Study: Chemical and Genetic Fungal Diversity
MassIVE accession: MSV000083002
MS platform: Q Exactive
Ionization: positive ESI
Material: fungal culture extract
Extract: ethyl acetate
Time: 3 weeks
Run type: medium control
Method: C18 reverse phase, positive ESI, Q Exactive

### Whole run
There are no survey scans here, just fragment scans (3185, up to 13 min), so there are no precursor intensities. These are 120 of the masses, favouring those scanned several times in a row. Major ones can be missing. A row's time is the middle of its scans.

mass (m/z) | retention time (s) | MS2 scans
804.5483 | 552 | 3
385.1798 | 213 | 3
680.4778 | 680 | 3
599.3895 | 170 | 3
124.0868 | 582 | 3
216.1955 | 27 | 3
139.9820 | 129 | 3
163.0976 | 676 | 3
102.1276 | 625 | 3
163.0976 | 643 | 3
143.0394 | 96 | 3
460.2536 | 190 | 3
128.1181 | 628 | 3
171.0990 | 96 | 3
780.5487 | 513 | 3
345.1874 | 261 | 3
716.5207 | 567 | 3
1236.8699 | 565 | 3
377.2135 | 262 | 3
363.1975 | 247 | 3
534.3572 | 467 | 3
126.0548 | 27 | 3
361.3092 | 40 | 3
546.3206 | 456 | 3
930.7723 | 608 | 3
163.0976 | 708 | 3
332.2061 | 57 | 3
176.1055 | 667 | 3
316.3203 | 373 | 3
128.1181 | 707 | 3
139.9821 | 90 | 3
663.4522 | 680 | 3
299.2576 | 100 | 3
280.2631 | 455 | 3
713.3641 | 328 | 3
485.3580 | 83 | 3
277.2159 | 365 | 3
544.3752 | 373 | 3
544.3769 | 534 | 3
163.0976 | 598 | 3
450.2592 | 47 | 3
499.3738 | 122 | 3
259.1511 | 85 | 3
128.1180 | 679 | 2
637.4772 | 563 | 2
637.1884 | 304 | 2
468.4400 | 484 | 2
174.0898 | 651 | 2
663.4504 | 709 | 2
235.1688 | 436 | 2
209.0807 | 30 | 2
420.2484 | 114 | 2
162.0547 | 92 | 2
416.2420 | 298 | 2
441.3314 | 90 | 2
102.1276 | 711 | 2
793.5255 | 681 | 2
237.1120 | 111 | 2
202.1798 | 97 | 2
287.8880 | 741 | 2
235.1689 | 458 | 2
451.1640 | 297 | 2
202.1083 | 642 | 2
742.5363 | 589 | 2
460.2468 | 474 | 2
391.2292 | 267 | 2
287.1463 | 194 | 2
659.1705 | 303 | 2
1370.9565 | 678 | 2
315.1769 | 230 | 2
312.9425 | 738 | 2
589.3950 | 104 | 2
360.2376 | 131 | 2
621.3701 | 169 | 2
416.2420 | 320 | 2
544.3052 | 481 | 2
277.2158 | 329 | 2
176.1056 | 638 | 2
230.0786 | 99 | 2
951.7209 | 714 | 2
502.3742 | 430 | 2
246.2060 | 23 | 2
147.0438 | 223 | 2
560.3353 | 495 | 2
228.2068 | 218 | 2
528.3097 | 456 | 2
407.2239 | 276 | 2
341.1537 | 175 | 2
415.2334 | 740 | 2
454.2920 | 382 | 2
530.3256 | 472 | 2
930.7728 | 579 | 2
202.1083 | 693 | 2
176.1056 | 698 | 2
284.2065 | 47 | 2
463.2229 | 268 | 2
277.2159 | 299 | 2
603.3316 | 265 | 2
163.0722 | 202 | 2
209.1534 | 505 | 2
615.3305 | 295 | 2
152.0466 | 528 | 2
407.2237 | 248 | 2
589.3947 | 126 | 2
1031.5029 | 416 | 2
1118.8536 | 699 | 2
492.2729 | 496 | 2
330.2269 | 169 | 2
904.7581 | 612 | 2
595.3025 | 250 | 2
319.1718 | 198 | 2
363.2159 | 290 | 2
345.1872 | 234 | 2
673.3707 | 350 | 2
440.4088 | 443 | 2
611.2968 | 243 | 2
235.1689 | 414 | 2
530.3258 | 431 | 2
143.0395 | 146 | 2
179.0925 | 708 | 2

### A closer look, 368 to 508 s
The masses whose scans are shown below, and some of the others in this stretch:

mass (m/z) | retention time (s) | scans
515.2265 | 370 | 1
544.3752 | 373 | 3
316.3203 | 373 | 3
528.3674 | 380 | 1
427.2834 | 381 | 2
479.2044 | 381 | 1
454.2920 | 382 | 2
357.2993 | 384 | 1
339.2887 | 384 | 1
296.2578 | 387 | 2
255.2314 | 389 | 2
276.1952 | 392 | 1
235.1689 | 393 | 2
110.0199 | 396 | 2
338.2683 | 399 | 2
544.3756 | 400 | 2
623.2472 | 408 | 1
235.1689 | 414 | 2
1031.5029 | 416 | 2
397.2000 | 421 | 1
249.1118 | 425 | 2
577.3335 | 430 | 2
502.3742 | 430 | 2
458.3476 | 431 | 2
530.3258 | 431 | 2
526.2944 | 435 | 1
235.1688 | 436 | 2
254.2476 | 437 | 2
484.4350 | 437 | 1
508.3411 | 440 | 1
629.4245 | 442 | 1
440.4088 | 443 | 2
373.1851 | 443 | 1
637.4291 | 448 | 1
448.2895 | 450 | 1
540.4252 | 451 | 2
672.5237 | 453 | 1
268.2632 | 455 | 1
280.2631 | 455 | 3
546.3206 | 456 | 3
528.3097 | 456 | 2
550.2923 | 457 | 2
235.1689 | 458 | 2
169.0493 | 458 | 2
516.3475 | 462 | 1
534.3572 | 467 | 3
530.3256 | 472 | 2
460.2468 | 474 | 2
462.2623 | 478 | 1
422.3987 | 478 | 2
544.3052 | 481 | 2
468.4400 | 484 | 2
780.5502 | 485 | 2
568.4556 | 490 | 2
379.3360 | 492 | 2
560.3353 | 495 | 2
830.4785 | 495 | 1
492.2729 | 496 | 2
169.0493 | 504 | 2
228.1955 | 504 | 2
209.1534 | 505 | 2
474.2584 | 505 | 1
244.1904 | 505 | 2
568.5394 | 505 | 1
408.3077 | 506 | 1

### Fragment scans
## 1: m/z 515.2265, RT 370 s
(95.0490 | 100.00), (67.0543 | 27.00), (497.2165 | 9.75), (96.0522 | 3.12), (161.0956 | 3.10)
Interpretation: The ion is C28H35O9+. (p = 1.00).
Peak formulas, by exact mass: 67.0543 C5H7+; 95.0490 C6H7O+; 497.2165 C28H33O8+

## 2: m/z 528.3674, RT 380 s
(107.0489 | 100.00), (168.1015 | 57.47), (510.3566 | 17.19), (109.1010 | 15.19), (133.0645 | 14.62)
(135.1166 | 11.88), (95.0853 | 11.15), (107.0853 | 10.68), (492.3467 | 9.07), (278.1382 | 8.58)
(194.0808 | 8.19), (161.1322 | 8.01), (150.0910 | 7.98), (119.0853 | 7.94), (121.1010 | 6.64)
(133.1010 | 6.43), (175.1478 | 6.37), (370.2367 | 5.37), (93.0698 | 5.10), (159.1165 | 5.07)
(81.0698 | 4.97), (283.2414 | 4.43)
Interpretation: The ion is C32H50NO5+. (p = 0.99).
Peak formulas, by exact mass: 81.0698 C6H9+; 93.0698 C7H9+; 95.0853 C7H11+; 107.0489 C7H7O+; 107.0853 C8H11+; 109.1010 C8H13+; 119.0853 C9H11+; 121.1010 C9H13+; 133.0645 C9H9O+; 133.1010 C10H13+; 135.1166 C10H15+; 150.0910 C9H12NO+; 159.1165 C12H15+; 161.1322 C12H17+; 168.1015 C9H14NO2+; 175.1478 C13H19+; 194.0808 C10H12NO3+; 278.1382 C15H20NO4+; 283.2414 C21H31+; 370.2367 C23H32NO3+; 492.3467 C32H46NO3+; 510.3566 C32H48NO4+

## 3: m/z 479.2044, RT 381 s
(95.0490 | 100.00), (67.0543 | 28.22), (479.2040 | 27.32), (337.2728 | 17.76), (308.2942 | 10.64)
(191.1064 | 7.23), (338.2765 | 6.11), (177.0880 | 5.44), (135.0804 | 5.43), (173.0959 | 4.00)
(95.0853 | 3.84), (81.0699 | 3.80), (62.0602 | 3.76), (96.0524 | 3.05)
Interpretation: The ion is C28H31O7+. (p = 1.00).
Peak formulas, by exact mass: 67.0543 C5H7+; 95.0490 C6H7O+; 135.0804 C9H11O+; 173.0959 C12H13O+; 191.1064 C12H15O2+; 479.2040 C28H31O7+ (precursor)

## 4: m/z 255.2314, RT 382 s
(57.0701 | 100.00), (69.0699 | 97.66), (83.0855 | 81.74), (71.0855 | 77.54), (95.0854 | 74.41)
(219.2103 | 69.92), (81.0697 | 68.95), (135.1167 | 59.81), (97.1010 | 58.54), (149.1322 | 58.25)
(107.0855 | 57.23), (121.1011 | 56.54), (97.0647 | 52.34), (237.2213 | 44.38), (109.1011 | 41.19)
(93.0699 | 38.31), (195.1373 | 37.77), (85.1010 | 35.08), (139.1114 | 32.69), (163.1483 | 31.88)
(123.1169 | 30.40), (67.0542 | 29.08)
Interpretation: The ion is C16H31O2+. (p = 1.00). Class: Fatty Acyls.
Peak formulas, by exact mass: 57.0701 C4H9+; 67.0542 C5H7+; 69.0699 C5H9+; 71.0855 C5H11+; 81.0697 C6H9+; 83.0855 C6H11+; 85.1010 C6H13+; 93.0699 C7H9+; 95.0854 C7H11+; 97.0647 C6H9O+; 97.1010 C7H13+; 107.0855 C8H11+; 109.1011 C8H13+; 121.1011 C9H13+; 123.1169 C9H15+; 135.1167 C10H15+; 139.1114 C9H15O+; 219.2103 C16H27+; 237.2213 C16H29O+

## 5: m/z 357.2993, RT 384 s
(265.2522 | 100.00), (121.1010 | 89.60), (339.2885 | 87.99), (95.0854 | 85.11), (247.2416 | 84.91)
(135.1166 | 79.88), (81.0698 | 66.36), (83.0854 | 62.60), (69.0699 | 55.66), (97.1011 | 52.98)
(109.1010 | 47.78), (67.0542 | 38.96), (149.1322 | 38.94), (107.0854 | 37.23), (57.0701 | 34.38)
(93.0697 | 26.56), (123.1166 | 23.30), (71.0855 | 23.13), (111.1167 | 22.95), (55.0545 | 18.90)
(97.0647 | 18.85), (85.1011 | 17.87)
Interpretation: MG 18:1, C21H40O4, [M+H]+ (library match).
Peak formulas, by exact mass: 55.0545 C4H7+; 57.0701 C4H9+; 67.0542 C5H7+; 69.0699 C5H9+; 71.0855 C5H11+; 81.0698 C6H9+; 83.0854 C6H11+; 85.1011 C6H13+; 93.0697 C7H9+; 95.0854 C7H11+; 97.0647 C6H9O+; 97.1011 C7H13+; 107.0854 C8H11+; 109.1010 C8H13+; 111.1167 C8H15+; 121.1010 C9H13+; 123.1166 C9H15+; 135.1166 C10H15+; 149.1322 C11H17+; 247.2416 C18H31+; 265.2522 C18H33O+; 339.2885 C21H39O3+

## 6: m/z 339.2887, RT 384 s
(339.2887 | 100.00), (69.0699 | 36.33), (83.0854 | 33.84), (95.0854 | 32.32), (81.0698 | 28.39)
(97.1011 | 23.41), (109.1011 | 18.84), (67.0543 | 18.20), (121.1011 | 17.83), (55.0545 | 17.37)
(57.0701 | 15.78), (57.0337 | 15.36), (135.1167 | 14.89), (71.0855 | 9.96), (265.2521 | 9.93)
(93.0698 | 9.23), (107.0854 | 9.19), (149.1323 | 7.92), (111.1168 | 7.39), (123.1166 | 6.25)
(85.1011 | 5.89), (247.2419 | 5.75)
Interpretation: Comes out with scan 5, and the two masses fit one molecule, C21H40O4, as [M+H]+ there and [M+H-H2O]+ here. The ion is then C21H39O3+.
Peak formulas, by exact mass: 55.0545 C4H7+; 57.0337 C3H5O+; 57.0701 C4H9+; 67.0543 C5H7+; 69.0699 C5H9+; 71.0855 C5H11+; 81.0698 C6H9+; 83.0854 C6H11+; 85.1011 C6H13+; 93.0698 C7H9+; 95.0854 C7H11+; 97.1011 C7H13+; 107.0854 C8H11+; 109.1011 C8H13+; 111.1168 C8H15+; 121.1011 C9H13+; 123.1166 C9H15+; 135.1167 C10H15+; 149.1323 C11H17+; 247.2419 C18H31+; 265.2521 C18H33O+; 339.2887 C21H39O3+ (precursor)

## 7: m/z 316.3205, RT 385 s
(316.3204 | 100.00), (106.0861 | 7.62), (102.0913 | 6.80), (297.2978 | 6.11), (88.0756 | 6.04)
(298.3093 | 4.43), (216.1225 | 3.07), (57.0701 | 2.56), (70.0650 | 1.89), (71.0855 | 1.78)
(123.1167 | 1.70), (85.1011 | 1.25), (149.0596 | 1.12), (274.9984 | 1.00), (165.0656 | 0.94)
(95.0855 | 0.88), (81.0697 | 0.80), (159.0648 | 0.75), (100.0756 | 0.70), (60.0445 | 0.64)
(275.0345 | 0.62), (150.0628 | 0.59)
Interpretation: The ion is C19H42NO2+. (p = 0.95).
Peak formulas, by exact mass: 57.0701 C4H9+; 71.0855 C5H11+; 81.0697 C6H9+; 85.1011 C6H13+; 95.0855 C7H11+; 123.1167 C9H15+; 298.3093 C19H40NO+; 316.3204 C19H42NO2+ (precursor)

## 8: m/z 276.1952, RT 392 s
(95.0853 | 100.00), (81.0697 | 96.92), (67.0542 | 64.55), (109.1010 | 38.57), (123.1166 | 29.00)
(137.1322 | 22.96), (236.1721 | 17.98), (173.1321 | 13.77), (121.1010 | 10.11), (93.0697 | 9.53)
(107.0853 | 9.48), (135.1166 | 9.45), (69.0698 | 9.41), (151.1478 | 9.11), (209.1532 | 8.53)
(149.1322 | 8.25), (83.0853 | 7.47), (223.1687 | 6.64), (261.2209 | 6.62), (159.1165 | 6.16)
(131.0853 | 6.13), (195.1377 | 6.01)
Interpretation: The ion is C17H26NO2+. (p = 0.94).
Peak formulas, by exact mass: 67.0542 C5H7+; 69.0698 C5H9+; 81.0697 C6H9+; 83.0853 C6H11+; 93.0697 C7H9+; 95.0853 C7H11+; 107.0853 C8H11+; 109.1010 C8H13+; 121.1010 C9H13+; 123.1166 C9H15+; 131.0853 C10H11+; 135.1166 C10H15+; 137.1322 C10H17+; 149.1322 C11H17+; 151.1478 C11H19+; 159.1165 C12H15+; 173.1321 C13H17+; 195.1377 C12H19O2+; 209.1532 C13H21O2+; 223.1687 C14H23O2+

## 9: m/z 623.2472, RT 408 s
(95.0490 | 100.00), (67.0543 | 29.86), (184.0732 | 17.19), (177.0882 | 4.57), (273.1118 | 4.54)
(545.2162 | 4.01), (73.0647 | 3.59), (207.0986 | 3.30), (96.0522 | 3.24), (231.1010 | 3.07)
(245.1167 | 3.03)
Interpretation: Best ion formula, uncertain: C34H39O11+. This ion alone may not settle the call. (p = 0.58).
Peak formulas, by exact mass: 67.0543 C5H7+; 95.0490 C6H7O+; 273.1118 C16H17O4+; 545.2162 C32H33O8+

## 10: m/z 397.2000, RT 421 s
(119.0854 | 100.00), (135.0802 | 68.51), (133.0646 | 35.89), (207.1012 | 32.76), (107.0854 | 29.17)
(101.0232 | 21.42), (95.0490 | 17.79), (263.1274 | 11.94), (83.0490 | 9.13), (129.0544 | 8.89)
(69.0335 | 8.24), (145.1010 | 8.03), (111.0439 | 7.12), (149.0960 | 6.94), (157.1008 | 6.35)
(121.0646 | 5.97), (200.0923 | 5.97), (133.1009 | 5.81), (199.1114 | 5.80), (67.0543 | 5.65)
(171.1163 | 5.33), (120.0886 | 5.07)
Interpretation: Best ion formula, uncertain: C24H29O5+. (p = 0.74).
Peak formulas, by exact mass: 67.0543 C5H7+; 69.0335 C4H5O+; 83.0490 C5H7O+; 95.0490 C6H7O+; 101.0232 C4H5O3+; 107.0854 C8H11+; 111.0439 C6H7O2+; 119.0854 C9H11+; 121.0646 C8H9O+; 129.0544 C6H9O3+; 133.0646 C9H9O+; 133.1009 C10H13+; 135.0802 C9H11O+; 145.1010 C11H13+; 149.0960 C10H13O+; 157.1008 C12H13+; 171.1163 C13H15+; 199.1114 C14H15O+; 207.1012 C12H15O3+; 263.1274 C15H19O4+

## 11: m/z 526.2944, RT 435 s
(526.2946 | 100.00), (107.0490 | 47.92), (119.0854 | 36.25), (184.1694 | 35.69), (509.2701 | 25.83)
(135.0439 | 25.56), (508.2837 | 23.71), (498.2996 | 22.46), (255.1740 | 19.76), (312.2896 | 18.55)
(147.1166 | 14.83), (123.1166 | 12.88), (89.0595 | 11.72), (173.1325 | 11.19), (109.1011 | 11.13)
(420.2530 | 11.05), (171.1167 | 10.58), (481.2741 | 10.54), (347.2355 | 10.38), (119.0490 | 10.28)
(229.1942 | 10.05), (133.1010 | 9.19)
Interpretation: The ion is C34H40NO4+. (p = 0.97).
Peak formulas, by exact mass: 107.0490 C7H7O+; 109.1011 C8H13+; 119.0490 C8H7O+; 119.0854 C9H11+; 123.1166 C9H15+; 133.1010 C10H13+; 135.0439 C8H7O2+; 147.1166 C11H15+; 171.1167 C13H15+; 173.1325 C13H17+; 184.1694 C11H22NO+; 229.1942 C17H25+; 255.1740 C18H23O+; 347.2355 C25H31O+; 420.2530 C27H34NO3+; 481.2741 C33H37O3+; 498.2996 C33H40NO3+; 508.2837 C34H38NO3+; 526.2946 C34H40NO4+ (precursor)

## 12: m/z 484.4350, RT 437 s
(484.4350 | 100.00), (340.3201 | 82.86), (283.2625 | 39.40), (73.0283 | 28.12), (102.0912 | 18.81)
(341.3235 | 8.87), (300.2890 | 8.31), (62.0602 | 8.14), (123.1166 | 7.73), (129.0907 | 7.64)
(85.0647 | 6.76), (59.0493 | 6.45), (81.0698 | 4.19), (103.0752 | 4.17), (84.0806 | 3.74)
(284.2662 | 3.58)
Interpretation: Best ion formula, uncertain: C29H58NO4+. (p = 0.88).
Peak formulas, by exact mass: 59.0493 C3H7O+; 62.0602 C2H8NO+; 73.0283 C3H5O2+; 81.0698 C6H9+; 84.0806 C5H10N+; 85.0647 C5H9O+; 102.0912 C5H12NO+; 103.0752 C5H11O2+; 123.1166 C9H15+; 129.0907 C7H13O2+; 283.2625 C18H35O2+; 300.2890 C18H38NO2+; 340.3201 C21H42NO2+; 484.4350 C29H58NO4+ (precursor)

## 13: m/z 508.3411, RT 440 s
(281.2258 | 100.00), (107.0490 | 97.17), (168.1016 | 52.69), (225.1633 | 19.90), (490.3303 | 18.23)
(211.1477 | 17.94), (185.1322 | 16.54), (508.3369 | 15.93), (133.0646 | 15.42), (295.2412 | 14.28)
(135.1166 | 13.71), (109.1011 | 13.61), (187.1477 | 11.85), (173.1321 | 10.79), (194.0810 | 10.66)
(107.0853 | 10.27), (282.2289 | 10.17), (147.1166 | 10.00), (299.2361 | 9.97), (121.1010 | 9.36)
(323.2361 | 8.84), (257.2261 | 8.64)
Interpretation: Formula only (level 4): ion C32H46NO4+; adduct uncertain.
Peak formulas, by exact mass: 107.0490 C7H7O+; 107.0853 C8H11+; 109.1011 C8H13+; 121.1010 C9H13+; 133.0646 C9H9O+; 135.1166 C10H15+; 147.1166 C11H15+; 168.1016 C9H14NO2+; 173.1321 C13H17+; 185.1322 C14H17+; 187.1477 C14H19+; 194.0810 C10H12NO3+; 211.1477 C16H19+; 225.1633 C17H21+; 257.2261 C19H29+; 281.2258 C21H29+; 295.2412 C22H31+; 299.2361 C21H31O+; 323.2361 C23H31O+; 490.3303 C32H44NO3+; 508.3369 C32H46NO4+ (precursor)

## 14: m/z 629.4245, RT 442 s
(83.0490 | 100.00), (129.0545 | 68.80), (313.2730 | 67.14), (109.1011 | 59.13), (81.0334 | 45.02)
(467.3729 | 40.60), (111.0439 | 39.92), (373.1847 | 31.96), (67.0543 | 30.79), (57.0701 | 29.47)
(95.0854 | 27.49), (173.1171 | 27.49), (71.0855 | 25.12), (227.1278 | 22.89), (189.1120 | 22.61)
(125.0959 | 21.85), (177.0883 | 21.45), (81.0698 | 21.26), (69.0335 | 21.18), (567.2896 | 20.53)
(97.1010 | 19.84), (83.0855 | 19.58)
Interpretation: Best ion formula, uncertain: C34H61O10+. (p = 0.85).
Peak formulas, by exact mass: 57.0701 C4H9+; 67.0543 C5H7+; 69.0335 C4H5O+; 71.0855 C5H11+; 81.0334 C5H5O+; 81.0698 C6H9+; 83.0490 C5H7O+; 83.0855 C6H11+; 95.0854 C7H11+; 97.1010 C7H13+; 109.1011 C8H13+; 111.0439 C6H7O2+; 125.0959 C8H13O+; 129.0545 C6H9O3+; 173.1171 C9H17O3+; 189.1120 C9H17O4+; 227.1278 C12H19O4+; 313.2730 C19H37O3+; 373.1847 C18H29O8+; 467.3729 C28H51O5+

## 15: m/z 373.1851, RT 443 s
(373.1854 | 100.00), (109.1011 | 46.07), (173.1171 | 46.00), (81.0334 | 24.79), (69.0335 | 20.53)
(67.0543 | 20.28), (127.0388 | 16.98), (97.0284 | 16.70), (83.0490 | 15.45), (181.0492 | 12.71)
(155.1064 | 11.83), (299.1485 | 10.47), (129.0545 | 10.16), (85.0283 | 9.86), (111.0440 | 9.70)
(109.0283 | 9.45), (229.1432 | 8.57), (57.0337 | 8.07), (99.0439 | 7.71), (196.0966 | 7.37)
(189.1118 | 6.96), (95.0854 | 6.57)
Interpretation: The ion is C18H29O8+. (p = 0.96).
Peak formulas, by exact mass: 57.0337 C3H5O+; 67.0543 C5H7+; 69.0335 C4H5O+; 81.0334 C5H5O+; 83.0490 C5H7O+; 85.0283 C4H5O2+; 95.0854 C7H11+; 97.0284 C5H5O2+; 99.0439 C5H7O2+; 109.0283 C6H5O2+; 109.1011 C8H13+; 111.0440 C6H7O2+; 127.0388 C6H7O3+; 129.0545 C6H9O3+; 155.1064 C9H15O2+; 173.1171 C9H17O3+; 181.0492 C9H9O4+; 189.1118 C9H17O4+; 229.1432 C12H21O4+; 299.1485 C15H23O6+; 373.1854 C18H29O8+ (precursor)

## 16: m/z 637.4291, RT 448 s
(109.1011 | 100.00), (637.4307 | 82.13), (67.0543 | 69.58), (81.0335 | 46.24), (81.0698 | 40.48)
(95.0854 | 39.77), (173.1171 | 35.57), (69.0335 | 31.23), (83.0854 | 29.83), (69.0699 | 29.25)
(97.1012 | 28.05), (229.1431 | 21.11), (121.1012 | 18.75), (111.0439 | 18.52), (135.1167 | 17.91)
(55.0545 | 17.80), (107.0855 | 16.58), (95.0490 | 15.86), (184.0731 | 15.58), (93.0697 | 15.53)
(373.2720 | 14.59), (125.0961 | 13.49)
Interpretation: Best ion formula, uncertain: C36H61O9+. (p = 0.55).
Peak formulas, by exact mass: 55.0545 C4H7+; 67.0543 C5H7+; 69.0335 C4H5O+; 69.0699 C5H9+; 81.0335 C5H5O+; 81.0698 C6H9+; 83.0854 C6H11+; 93.0697 C7H9+; 95.0490 C6H7O+; 95.0854 C7H11+; 97.1012 C7H13+; 107.0855 C8H11+; 109.1011 C8H13+; 111.0439 C6H7O2+; 121.1012 C9H13+; 125.0961 C8H13O+; 135.1167 C10H15+; 173.1171 C9H17O3+; 229.1431 C12H21O4+; 637.4307 C36H61O9+ (precursor)

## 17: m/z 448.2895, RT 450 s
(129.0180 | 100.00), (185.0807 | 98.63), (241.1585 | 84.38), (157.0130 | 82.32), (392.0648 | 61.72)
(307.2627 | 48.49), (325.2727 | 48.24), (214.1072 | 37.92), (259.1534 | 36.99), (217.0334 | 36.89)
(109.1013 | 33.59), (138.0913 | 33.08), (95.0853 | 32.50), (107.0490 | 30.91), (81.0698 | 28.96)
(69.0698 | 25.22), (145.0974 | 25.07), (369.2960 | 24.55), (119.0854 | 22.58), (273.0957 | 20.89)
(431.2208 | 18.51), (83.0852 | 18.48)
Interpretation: Best ion formula, uncertain: C22H42NO8+. (p = 0.53).
Peak formulas, by exact mass: 69.0698 C5H9+; 81.0698 C6H9+; 83.0852 C6H11+; 95.0853 C7H11+; 107.0490 C7H7O+; 109.1013 C8H13+; 119.0854 C9H11+; 129.0180 C5H5O4+; 138.0913 C8H12NO+; 157.0130 C6H5O5+; 185.0807 C9H13O4+; 214.1072 C10H16NO4+; 217.0334 C8H9O7+; 241.1585 C17H21O+; 259.1534 C13H23O5+; 307.2627 C20H35O2+; 325.2727 C20H37O3+

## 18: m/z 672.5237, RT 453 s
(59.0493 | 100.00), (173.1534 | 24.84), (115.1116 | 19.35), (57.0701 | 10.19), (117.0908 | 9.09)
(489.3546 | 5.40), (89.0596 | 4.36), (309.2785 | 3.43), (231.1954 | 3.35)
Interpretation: Likely formula C34H70O11 ([M+NH4]+, ion C34H74NO11+). (p = 0.98). Class: Organooxygen compounds.
Structure candidates for C34H70O11 [M+NH4]+, most likely first: CCCCOC(C)COC(C)COC(C)COC(C)COC(C)COC(C)COC(C)COC(C)COC(C)COC(C)CO (0.20); CCCCOCC(C)OCC(C)OCC(C)OCC(C)OCC(C)OCC(C)OCC(C)OCC(C)OCC(C)OCC(C)O (in silico) (0.18); not listed (0.62)
Peak formulas, by exact mass: 57.0701 C4H9+; 59.0493 C3H7O+; 89.0596 C4H9O2+; 115.1116 C7H15O+; 117.0908 C6H13O2+; 173.1534 C10H21O2+

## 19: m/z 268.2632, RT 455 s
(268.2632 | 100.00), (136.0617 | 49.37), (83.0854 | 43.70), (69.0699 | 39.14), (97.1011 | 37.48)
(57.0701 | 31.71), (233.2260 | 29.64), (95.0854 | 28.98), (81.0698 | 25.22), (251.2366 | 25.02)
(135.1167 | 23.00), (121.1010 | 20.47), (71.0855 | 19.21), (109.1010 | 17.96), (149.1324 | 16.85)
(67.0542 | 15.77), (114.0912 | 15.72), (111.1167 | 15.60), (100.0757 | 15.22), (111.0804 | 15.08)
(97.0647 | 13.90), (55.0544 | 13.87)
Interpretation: The ion is C17H34NO+. (p = 0.97).
Peak formulas, by exact mass: 55.0544 C4H7+; 57.0701 C4H9+; 67.0542 C5H7+; 69.0699 C5H9+; 71.0855 C5H11+; 81.0698 C6H9+; 83.0854 C6H11+; 95.0854 C7H11+; 97.0647 C6H9O+; 97.1011 C7H13+; 100.0757 C5H10NO+; 109.1010 C8H13+; 111.0804 C7H11O+; 111.1167 C8H15+; 114.0912 C6H12NO+; 121.1010 C9H13+; 135.1167 C10H15+; 233.2260 C17H29+; 251.2366 C17H31O+; 268.2632 C17H34NO+ (precursor)

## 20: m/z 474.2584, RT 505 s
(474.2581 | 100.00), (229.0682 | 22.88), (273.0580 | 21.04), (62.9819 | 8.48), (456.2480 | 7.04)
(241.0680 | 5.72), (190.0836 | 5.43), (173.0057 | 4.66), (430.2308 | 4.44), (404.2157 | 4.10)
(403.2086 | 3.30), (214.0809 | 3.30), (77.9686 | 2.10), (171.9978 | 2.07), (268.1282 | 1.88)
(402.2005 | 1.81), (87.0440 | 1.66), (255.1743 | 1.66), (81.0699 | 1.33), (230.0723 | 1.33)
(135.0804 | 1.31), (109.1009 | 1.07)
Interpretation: Mass differences fit H2O to 456.2480. By mass alone: 135.0804 C9H11O+, 87.0440 C4H7O2+, 81.0699 C6H9+.

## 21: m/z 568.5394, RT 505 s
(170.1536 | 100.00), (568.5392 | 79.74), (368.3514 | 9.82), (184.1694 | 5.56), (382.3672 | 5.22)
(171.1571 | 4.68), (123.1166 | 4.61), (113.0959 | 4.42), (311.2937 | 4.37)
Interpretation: Formula candidates: C34H70N3O3+ 0.89. If right, neutral C34H69N3O3, [M+H]+. Under C34H70N3O3+: fragment formulas: 382.3672 C24H48NO2+, 368.3514 C23H46NO2+, 311.2937 C20H39O2+, 184.1694 C11H22NO+, 170.1536 C10H20NO+, 123.1166 C9H15+, 113.0959 C7H13O+.

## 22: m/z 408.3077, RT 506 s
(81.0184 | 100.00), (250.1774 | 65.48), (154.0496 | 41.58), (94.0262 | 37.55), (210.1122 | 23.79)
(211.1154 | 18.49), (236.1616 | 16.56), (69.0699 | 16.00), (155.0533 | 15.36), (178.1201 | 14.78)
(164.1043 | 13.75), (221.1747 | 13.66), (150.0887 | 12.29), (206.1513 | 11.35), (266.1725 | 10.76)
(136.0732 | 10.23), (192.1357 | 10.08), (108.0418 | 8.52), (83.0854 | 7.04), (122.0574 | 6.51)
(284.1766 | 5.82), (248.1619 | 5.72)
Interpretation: Best ion formula, uncertain: C22H43NNaO4+. (p = 0.55).
Peak formulas, by exact mass: 69.0699 C5H9+; 83.0854 C6H11+; 94.0262 C3H5NNaO+; 108.0418 C4H7NNaO+; 122.0574 C5H9NNaO+; 136.0732 C6H11NNaO+; 150.0887 C7H13NNaO+; 164.1043 C8H15NNaO+; 178.1201 C9H17NNaO+; 192.1357 C10H19NNaO+; 206.1513 C11H21NNaO+; 221.1747 C11H25O4+; 236.1616 C12H23NNaO2+; 248.1619 C13H23NNaO2+; 250.1774 C13H25NNaO2+; 266.1725 C13H25NNaO3+

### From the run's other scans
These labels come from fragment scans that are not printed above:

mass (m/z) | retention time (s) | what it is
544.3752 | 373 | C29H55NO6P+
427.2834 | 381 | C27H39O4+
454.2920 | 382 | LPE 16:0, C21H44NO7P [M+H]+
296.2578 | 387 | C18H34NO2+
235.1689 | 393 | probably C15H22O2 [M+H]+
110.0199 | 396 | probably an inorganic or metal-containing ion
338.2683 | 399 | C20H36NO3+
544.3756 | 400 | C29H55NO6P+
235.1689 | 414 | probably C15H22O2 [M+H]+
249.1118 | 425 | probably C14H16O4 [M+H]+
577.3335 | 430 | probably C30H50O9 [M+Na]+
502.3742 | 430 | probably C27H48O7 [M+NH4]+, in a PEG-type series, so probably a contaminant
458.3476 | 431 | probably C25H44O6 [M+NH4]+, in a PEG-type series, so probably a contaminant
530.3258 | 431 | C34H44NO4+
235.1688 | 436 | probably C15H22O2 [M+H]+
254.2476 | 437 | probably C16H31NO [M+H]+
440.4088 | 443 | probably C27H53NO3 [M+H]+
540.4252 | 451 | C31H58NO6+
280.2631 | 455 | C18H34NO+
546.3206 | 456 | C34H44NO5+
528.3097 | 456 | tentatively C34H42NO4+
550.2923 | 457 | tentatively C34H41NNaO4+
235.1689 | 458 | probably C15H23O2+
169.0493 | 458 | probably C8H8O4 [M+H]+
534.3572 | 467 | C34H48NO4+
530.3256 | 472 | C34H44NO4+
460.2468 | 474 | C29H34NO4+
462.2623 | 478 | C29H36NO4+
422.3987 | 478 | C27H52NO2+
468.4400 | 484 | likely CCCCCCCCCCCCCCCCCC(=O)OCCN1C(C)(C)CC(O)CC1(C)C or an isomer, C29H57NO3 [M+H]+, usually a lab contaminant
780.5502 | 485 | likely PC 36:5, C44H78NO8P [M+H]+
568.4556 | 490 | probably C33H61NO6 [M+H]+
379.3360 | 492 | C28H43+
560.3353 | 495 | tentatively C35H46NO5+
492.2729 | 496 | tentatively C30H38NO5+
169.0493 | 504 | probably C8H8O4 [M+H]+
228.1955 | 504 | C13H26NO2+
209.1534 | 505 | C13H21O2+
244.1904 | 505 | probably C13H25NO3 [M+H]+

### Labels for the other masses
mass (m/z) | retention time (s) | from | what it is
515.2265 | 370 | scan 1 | C28H35O9+
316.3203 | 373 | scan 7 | C19H42NO2+
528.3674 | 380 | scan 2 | C32H50NO5+
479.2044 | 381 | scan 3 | C28H31O7+
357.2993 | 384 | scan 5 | putatively MG 18:1, C21H40O4 [M+H]+
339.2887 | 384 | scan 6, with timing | probably [M+H-H2O]+ of the molecule that gives 357.2993 (putatively MG 18:1)
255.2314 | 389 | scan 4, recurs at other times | C16H31O2+ (perhaps background, or a peak's tail)
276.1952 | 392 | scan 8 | C17H26NO2+
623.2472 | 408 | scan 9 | tentatively C34H39O11+
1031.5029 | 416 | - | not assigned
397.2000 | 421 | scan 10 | tentatively C24H29O5+
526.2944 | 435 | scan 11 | C34H40NO4+
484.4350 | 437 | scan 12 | tentatively C29H58NO4+
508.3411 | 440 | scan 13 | C32H46NO4+
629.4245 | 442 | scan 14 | tentatively C34H61O10+
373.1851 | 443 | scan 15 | C18H29O8+
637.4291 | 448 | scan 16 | tentatively C36H61O9+
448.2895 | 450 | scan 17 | tentatively C22H42NO8+
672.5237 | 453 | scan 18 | probably C34H70O11 [M+NH4]+
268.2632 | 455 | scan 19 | C17H34NO+
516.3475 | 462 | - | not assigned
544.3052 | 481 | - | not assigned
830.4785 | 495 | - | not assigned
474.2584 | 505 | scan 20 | not assigned
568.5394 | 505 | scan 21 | not assigned
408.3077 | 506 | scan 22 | tentatively C22H43NNaO4+

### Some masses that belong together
- At 384 s, 2 masses probably come from one molecule, putatively MG 18:1 (C21H40O4): 357.2993 [M+H]+ and 339.2887 [M+H-H2O]+.